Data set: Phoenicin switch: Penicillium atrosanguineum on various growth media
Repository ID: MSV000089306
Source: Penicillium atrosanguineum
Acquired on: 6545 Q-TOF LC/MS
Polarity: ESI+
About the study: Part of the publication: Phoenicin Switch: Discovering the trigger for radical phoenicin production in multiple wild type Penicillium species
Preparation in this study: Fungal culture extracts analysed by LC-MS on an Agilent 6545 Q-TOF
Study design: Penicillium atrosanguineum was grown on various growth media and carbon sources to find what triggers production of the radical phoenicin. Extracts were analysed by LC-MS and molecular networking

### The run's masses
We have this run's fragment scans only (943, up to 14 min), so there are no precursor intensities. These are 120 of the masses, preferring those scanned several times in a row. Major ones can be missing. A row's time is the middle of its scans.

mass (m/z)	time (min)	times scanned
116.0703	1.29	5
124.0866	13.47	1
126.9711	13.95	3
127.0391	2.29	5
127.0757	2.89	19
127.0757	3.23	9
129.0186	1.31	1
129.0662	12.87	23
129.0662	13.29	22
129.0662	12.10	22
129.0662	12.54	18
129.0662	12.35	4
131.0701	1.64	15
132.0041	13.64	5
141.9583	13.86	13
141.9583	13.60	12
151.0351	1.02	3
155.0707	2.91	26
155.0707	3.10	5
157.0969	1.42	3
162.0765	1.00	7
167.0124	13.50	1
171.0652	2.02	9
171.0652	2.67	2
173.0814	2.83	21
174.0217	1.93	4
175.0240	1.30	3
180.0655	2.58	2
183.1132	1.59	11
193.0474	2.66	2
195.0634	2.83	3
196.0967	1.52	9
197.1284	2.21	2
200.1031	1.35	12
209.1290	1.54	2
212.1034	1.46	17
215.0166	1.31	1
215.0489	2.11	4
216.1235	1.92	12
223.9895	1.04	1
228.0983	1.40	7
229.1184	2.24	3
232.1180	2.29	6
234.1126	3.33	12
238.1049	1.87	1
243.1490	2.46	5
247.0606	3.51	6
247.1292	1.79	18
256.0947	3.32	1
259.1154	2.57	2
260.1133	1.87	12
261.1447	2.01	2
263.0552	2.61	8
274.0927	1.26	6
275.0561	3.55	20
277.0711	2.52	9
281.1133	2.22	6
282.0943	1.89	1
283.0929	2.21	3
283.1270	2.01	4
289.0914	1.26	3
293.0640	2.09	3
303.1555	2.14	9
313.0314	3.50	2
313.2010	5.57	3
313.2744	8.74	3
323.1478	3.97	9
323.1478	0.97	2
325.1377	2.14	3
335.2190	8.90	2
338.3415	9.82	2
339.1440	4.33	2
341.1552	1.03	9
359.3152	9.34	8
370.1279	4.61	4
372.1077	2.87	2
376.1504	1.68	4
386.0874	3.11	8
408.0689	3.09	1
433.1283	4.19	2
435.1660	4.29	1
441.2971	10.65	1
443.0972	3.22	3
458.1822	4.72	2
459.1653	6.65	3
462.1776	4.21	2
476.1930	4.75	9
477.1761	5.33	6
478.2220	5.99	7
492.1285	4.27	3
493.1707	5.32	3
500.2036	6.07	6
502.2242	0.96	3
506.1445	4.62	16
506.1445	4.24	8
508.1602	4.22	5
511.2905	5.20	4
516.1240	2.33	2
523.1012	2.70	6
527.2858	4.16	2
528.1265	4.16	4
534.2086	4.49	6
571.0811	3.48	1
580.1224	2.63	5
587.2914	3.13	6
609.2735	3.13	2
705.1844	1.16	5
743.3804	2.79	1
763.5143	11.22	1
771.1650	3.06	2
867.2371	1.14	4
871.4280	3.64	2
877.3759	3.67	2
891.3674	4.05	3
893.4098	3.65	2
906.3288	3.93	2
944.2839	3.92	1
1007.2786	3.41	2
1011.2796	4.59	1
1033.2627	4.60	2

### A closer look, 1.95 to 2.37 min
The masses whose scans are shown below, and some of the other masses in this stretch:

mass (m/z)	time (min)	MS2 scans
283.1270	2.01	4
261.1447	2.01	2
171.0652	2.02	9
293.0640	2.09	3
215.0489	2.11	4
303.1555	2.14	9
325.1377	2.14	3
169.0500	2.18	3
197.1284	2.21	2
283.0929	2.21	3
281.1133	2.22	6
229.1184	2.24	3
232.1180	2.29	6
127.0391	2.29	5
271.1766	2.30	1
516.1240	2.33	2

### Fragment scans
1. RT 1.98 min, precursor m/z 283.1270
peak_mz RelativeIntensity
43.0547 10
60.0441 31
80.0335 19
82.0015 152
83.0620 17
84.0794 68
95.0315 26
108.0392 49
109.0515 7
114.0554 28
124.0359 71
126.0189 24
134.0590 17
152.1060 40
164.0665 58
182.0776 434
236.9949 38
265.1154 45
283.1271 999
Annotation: Best ion formula, uncertain: C11H20N2NaO5+. A better scan would help confirm this. Estimated probability 0.53.
Peak formulas, by exact mass: 60.0441 C2H6NO+; 80.0335 CH6NO3+; 114.0554 C5H8NO2+; 124.0359 C4H7NNaO2+; 126.0189 C5H4NO3+; 152.1060 C9H14NO+; 182.0776 C7H13NNaO3+; 265.1154 C11H18N2NaO4+ loss of H2O; 283.1271 precursor

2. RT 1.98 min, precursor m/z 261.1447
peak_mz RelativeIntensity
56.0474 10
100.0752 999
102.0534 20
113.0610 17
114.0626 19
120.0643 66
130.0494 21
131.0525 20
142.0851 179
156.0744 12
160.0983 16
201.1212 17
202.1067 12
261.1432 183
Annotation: C11H21N2O5+; most likely C11H20N2O5 as [M+H]+. No structure assigned. Estimated probability 0.96.
Structure candidates for C11H20N2O5 [M+H]+, most likely first: CC(=O)NCCCCC(=O)NC(C(=O)O)C(C)O (in silico) (0.21); other (0.79)
Peak formulas, by exact mass: 100.0752 C5H10NO+; 120.0643 C4H10NO3+; 142.0851 C7H12NO2+; 261.1432 precursor

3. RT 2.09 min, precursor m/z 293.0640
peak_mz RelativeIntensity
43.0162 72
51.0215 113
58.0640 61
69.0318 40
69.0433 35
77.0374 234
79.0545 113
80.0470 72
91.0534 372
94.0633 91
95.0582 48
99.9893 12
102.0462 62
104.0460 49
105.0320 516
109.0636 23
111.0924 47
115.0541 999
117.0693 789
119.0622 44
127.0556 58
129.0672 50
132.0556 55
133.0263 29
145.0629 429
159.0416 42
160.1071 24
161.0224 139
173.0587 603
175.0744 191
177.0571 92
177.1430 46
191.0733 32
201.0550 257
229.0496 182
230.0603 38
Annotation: C14H13O7+; most likely C14H12O7 as [M+H]+. No structure assigned. Estimated probability 0.95.
Peak formulas, by exact mass: 77.0374 C6H5+; 79.0545 C6H7+; 91.0534 C7H7+; 115.0541 C9H7+; 117.0693 C9H9+; 161.0224 C9H5O3+; 173.0587 C11H9O2+; 175.0744 C11H11O2+; 201.0550 C12H9O3+ loss of C2H4O4; 229.0496 C13H9O4+ loss of CH2O2 + H2O

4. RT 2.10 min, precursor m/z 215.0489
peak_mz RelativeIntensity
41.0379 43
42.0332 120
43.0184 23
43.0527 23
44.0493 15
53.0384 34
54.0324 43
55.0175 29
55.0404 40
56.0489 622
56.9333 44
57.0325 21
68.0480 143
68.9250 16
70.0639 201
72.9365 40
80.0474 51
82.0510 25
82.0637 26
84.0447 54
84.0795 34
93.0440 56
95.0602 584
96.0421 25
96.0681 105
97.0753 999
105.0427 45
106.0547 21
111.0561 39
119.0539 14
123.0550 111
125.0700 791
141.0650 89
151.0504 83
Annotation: Best ion formula, uncertain: C8H11N2O3S+. Estimated probability 0.54.
Peak formulas, by exact mass: 41.0379 C3H5+; 42.0332 C2H4N+; 56.0489 C3H6N+; 70.0639 C4H8N+; 84.0447 C4H6NO+; 93.0440 C5H5N2+; 95.0602 C5H7N2+; 97.0753 C5H9N2+; 123.0550 C6H7N2O+ loss of C2H4O2S; 125.0700 C6H9N2O+ loss of C2H2O2S; 141.0650 C6H9N2O2+ loss of C2H2OS; 151.0504 C7H7N2O2+ loss of CH4OS

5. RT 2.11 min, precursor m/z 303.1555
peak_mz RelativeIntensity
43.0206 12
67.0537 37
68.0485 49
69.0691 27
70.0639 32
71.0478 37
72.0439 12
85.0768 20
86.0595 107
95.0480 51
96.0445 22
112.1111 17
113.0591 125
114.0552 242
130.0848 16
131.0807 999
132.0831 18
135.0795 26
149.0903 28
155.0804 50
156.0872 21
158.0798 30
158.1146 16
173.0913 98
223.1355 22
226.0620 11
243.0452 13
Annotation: [M+H]+ of C13H22N2O6; best candidate, uncertain: CC(=O)NC(CCCN(O)C(=O)C=C(C)CCO)C(=O)O. Estimated probability 0.67.
Structure candidates for C13H22N2O6 [M+H]+, most likely first: CC(=O)NC(CCCN(O)C(=O)C=C(C)CCO)C(=O)O (0.67); other (0.33)
Peak formulas, by exact mass: 68.0485 C4H6N+; 86.0595 C4H8NO+; 95.0480 C6H7O+; 113.0591 C6H9O2+; 114.0552 C5H8NO2+; 131.0807 C5H11N2O2+; 155.0804 C7H11N2O2+; 173.0913 C7H13N2O3+

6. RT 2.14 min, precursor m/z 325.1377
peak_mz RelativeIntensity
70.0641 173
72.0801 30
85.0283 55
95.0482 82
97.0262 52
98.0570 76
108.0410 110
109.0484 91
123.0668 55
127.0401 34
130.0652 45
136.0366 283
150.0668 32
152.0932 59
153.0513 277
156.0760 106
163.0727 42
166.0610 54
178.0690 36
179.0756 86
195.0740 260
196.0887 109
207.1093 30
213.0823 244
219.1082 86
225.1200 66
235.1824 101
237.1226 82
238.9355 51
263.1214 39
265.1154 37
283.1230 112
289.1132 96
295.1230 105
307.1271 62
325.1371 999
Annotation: Elutes with scan 5, and the two masses fit one molecule, C13H22N2O6, as [M+H]+ there and [M+Na]+ here. [M+Na]+ of C13H22N2O6; best candidate, uncertain: CC(=O)NC(CCCN(O)C(=O)C=C(C)CCO)C(=O)O. A better scan would help confirm this. Estimated probability 0.50.
Structure candidates for C13H22N2O6 [M+Na]+, most likely first: CC(=O)NC(CCCN(O)C(=O)C=C(C)CCO)C(=O)O (0.50); other (0.50)
Peak formulas, by exact mass: 70.0641 C4H8N+; 72.0801 C4H10N+; 85.0283 C4H5O2+; 95.0482 C6H7O+; 97.0262 C3H6NaO2+; 98.0570 C3H9NNaO+; 108.0410 C4H7NNaO+; 109.0484 C3H9O4+; 123.0668 C7H9NO+•; 130.0652 C9H8N+; 136.0366 C5H7NNaO2+; 150.0668 C9H10O2+•; 152.0932 C8H12N2O+•; 163.0727 C8H12NaO2+; 195.0740 C7H12N2NaO3+; 207.1093 C9H16N2NaO2+; 225.1200 C9H18N2NaO3+; 237.1226 C12H17N2O3+; 265.1154 C11H18N2NaO4+ loss of C2H4O2; 307.1271 C13H20N2NaO5+ loss of H2O; 325.1371 precursor

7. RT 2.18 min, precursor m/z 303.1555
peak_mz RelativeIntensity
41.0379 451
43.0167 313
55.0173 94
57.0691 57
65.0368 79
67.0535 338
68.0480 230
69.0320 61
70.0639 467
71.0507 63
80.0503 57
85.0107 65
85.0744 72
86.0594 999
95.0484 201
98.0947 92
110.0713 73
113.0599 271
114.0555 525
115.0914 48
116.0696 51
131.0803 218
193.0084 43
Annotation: [M+H]+ of C13H22N2O6; best candidate, uncertain: CC(=O)NC(CCCN(O)C(=O)C=C(C)CCO)C(=O)O. Estimated probability 0.53. Class: Carboxylic acids and derivatives.
Structure candidates for C13H22N2O6 [M+H]+, most likely first: CC(=O)NC(CCCN(O)C(=O)C=C(C)CCO)C(=O)O (0.53); other (0.47)
Peak formulas, by exact mass: 41.0379 C3H5+; 55.0173 C3H3O+; 57.0691 C4H9+; 67.0535 C5H7+; 70.0639 C4H8N+; 80.0503 C5H6N+; 86.0594 C4H8NO+; 95.0484 C6H7O+; 113.0599 C6H9O2+; 114.0555 C5H8NO2+; 116.0696 C5H10NO2+; 131.0803 C5H11N2O2+

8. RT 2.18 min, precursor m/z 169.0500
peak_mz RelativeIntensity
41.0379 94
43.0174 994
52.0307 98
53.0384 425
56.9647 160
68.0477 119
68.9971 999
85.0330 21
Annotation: Best ion formula, uncertain: C8H9O4+. Estimated probability 0.62.
Peak formulas, by exact mass: 41.0379 C3H5+; 43.0174 C2H3O+; 53.0384 C4H5+; 68.9971 C3HO2+

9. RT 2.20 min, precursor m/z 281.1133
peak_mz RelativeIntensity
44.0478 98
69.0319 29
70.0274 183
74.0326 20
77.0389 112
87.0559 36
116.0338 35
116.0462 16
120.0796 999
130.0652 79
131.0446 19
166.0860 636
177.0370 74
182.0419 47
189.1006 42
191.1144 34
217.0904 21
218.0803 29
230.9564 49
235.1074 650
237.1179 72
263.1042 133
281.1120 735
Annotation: [M+H]+ of C13H16N2O5; best candidate, uncertain: beta-aspartyl-phenylalanine, NC(CC(=O)NC(Cc1ccccc1)C(=O)O)C(=O)O. Estimated probability 0.59.
Structure candidates for C13H16N2O5 [M+H]+, most likely first: beta-aspartyl-phenylalanine, NC(CC(=O)NC(Cc1ccccc1)C(=O)O)C(=O)O (0.59); Asp-Phe, NC(CC(=O)O)C(=O)NC(Cc1ccccc1)C(=O)O (0.05); other (0.36)
Peak formulas, by exact mass: 77.0389 C6H5+; 120.0796 C8H10N+; 130.0652 C9H8N+; 166.0860 C9H12NO2+; 235.1074 C12H15N2O3+ loss of CH2O2; 281.1120 precursor

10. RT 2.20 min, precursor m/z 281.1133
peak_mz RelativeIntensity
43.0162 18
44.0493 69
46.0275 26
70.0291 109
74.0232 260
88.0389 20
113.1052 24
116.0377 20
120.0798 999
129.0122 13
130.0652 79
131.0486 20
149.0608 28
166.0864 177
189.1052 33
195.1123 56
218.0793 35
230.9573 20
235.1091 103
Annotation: C13H17N2O5+; most likely C13H16N2O5 as [M+H]+. No structure assigned. Estimated probability 0.99.
Structure candidates for C13H16N2O5 [M+H]+, most likely first: beta-aspartyl-phenylalanine, NC(CC(=O)NC(Cc1ccccc1)C(=O)O)C(=O)O (0.19); Asp-Phe, NC(CC(=O)O)C(=O)NC(Cc1ccccc1)C(=O)O (0.06); other (0.75)
Peak formulas, by exact mass: 44.0493 C2H6N+; 70.0291 C3H4NO+; 74.0232 C2H4NO2+; 120.0798 C8H10N+; 130.0652 C9H8N+; 166.0864 C9H12NO2+; 195.1123 C10H15N2O2+ loss of C3H2O3

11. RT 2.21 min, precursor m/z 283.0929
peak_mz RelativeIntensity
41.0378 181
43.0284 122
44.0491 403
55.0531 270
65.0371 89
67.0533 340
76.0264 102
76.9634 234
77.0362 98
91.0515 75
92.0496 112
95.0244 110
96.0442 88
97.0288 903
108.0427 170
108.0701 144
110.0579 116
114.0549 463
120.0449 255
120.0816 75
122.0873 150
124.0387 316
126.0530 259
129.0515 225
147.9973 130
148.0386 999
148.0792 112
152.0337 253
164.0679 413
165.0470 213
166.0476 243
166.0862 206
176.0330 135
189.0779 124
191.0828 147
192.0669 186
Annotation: Best ion formula, uncertain: C12H15N2O6+. A better scan would help confirm this. Estimated probability 0.57.
Peak formulas, by exact mass: 41.0378 C3H5+; 44.0491 C2H6N+; 55.0531 C4H7+; 67.0533 C5H7+; 92.0496 C6H6N+; 95.0244 C4H3N2O+; 96.0442 C5H6NO+; 97.0288 C5H5O2+; 114.0549 C5H8NO2+; 120.0449 C7H6NO+; 120.0816 C8H10N+; 124.0387 C6H6NO2+; 148.0386 C8H6NO2+; 152.0337 C7H6NO3+; 166.0862 C9H12NO2+; 176.0330 C9H6NO3+; 189.0779 C11H11NO2+•

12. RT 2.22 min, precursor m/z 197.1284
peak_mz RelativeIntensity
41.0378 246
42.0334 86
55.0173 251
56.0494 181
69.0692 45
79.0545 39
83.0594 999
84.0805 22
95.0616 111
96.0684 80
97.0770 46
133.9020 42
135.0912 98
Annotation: C10H17N2O2+; most likely C10H16N2O2 as [M+H]+. No structure assigned. Estimated probability 0.94. Class: Carboxylic acids and derivatives.
Peak formulas, by exact mass: 41.0378 C3H5+; 42.0334 C2H4N+; 55.0173 C3H3O+; 56.0494 C3H6N+; 69.0692 C5H9+; 83.0594 C4H7N2+; 97.0770 C5H9N2+; 135.0912 C8H11N2+ loss of C2H6O2

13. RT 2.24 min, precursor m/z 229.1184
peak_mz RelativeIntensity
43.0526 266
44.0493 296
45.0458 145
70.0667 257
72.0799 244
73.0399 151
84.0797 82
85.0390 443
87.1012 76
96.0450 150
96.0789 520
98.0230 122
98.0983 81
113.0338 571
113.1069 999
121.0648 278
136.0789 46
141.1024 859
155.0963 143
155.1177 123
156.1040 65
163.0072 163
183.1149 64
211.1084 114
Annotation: [M+H]+ of C10H16N2O4; a weak lead is CC(C)CC1NC(=O)C(CC(=O)O)NC1=O or something close to it. Estimated probability 0.58. Class: Carboxylic acids and derivatives.
Peak formulas, by exact mass: 44.0493 C2H6N+; 72.0799 C4H10N+; 73.0399 C2H5N2O+; 84.0797 C5H10N+; 85.0390 C3H5N2O+; 96.0450 C5H6NO+; 98.0230 C4H4NO2+; 113.0338 C4H5N2O2+; 113.1069 C6H13N2+; 121.0648 C8H9O+; 141.1024 C7H13N2O+ loss of C3H4O3; 155.1177 C8H15N2O+ loss of C2H2O3; 211.1084 C10H15N2O3+ loss of H2O

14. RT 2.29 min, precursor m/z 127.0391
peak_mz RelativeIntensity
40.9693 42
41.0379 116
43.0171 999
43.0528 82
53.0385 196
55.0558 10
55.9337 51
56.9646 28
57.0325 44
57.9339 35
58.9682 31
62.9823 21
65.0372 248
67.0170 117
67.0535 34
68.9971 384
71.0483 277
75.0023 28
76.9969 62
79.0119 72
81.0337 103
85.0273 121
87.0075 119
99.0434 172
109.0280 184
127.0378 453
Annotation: The ion is C6H7O3+. Estimated probability 0.99. Class: Pyrans.
Peak formulas, by exact mass: 41.0379 C3H5+ loss of C3H2O3; 43.0171 C2H3O+ loss of C4H4O2; 53.0385 C4H5+ loss of C2H2O3; 57.0325 C3H5O+ loss of C3H2O2; 67.0170 C4H3O+ loss of C2H4O2; 68.9971 C3HO2+ loss of C3H6O; 71.0483 C4H7O+ loss of C2O2; 81.0337 C5H5O+ loss of CH2O2; 85.0273 C4H5O2+ loss of C2H2O; 87.0075 C3H3O3+ loss of C3H4; 99.0434 C5H7O2+ loss of CO; 109.0280 C6H5O2+ loss of H2O; 127.0378 precursor

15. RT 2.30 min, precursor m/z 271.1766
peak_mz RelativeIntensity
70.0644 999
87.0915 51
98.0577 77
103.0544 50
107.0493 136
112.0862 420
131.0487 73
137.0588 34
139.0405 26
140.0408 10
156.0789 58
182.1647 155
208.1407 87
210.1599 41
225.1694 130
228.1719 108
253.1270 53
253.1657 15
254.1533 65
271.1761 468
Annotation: C12H23N4O3+; most likely C12H22N4O3 as [M+H]+. No structure assigned. Estimated probability 0.88. Class: Carboxylic acids and derivatives.
Peak formulas, by exact mass: 70.0644 C4H8N+; 87.0915 C4H11N2+; 103.0544 C8H7+; 107.0493 C7H7O+; 112.0862 C5H10N3+; 131.0487 C9H7O+; 182.1647 C10H20N3+ loss of C2H3NO3; 210.1599 C11H20N3O+ loss of CH3NO2; 225.1694 C11H21N4O+ loss of CH2O2; 271.1761 precursor

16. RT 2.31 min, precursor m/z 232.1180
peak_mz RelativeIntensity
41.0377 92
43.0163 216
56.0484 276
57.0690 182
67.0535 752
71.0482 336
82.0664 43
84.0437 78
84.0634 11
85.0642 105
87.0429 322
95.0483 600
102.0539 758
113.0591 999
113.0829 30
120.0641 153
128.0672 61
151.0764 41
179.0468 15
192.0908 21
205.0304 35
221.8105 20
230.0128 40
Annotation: C10H18NO5+; most likely C10H17NO5 as [M+H]+. No structure assigned. Estimated probability 0.90.
Structure candidates for C10H17NO5 [M+H]+, most likely first: CC(=CC(=O)N(O)CCCC(=O)O)CCO (in silico) (0.18); other (0.82)
Peak formulas, by exact mass: 41.0377 C3H5+; 56.0484 C3H6N+; 57.0690 C4H9+; 67.0535 C5H7+; 71.0482 C4H7O+; 84.0437 C4H6NO+; 85.0642 C5H9O+; 87.0429 C4H7O2+; 95.0483 C6H7O+; 102.0539 C4H8NO2+; 113.0591 C6H9O2+

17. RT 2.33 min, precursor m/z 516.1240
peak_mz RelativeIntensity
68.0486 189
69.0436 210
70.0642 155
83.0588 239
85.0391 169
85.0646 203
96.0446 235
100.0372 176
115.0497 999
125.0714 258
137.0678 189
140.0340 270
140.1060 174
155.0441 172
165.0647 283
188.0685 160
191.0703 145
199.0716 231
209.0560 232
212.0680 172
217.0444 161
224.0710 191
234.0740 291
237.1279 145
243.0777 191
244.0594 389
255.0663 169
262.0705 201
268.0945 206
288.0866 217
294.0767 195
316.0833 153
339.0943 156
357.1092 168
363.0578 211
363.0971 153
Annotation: By mass alone: 140.0340 C6H6NO3+, 125.0714 C6H9N2O+, 115.0497 C4H7N2O2+, 96.0446 C5H6NO+, 85.0391 C3H5N2O+, 70.0642 C4H8N+, 69.0436 C3H5N2+. Often a marker: 70.0642 (proline immonium); isomers are possible.

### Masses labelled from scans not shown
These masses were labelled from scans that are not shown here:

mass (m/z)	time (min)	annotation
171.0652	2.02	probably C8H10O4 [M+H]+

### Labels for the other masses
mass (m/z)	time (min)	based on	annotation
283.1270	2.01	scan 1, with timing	probably [M+Na]+ of the molecule that gives 261.1447 (C11H20N2O5)
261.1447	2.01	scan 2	probably C11H20N2O5 [M+H]+
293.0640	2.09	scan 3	probably C14H12O7 [M+H]+
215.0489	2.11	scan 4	tentatively C8H11N2O3S+
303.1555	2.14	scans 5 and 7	tentatively CC(=O)NC(CCCN(O)C(=O)C=C(C)CCO)C(=O)O, C13H22N2O6 [M+H]+
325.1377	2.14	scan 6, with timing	probably [M+Na]+ of the molecule that gives 303.1555 (tentatively CC(=O)NC(CCCN(O)C(=O)C=C(C)CCO)C(=O)O)
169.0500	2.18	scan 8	tentatively C8H9O4+
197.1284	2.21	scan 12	probably C10H16N2O2 [M+H]+
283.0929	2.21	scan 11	tentatively C12H15N2O6+
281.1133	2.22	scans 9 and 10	tentatively beta-aspartyl-phenylalanine, C13H16N2O5 [M+H]+
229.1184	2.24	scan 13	tentatively CC(C)CC1NC(=O)C(CC(=O)O)NC1=O or an isomer, C10H16N2O4 [M+H]+
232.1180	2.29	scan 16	probably C10H17NO5 [M+H]+
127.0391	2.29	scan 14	C6H7O3+
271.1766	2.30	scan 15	probably C12H22N4O3 [M+H]+
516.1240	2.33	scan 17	unknown

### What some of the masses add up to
- At 2.01 min, 2 masses probably come from one molecule, C11H20N2O5: 261.1447 [M+H]+ and 283.1270 [M+Na]+.
- At 2.14 min, 2 masses probably come from one molecule, tentatively CC(=O)NC(CCCN(O)C(=O)C=C(C)CCO)C(=O)O (C13H22N2O6): 303.1555 [M+H]+ and 325.1377 [M+Na]+.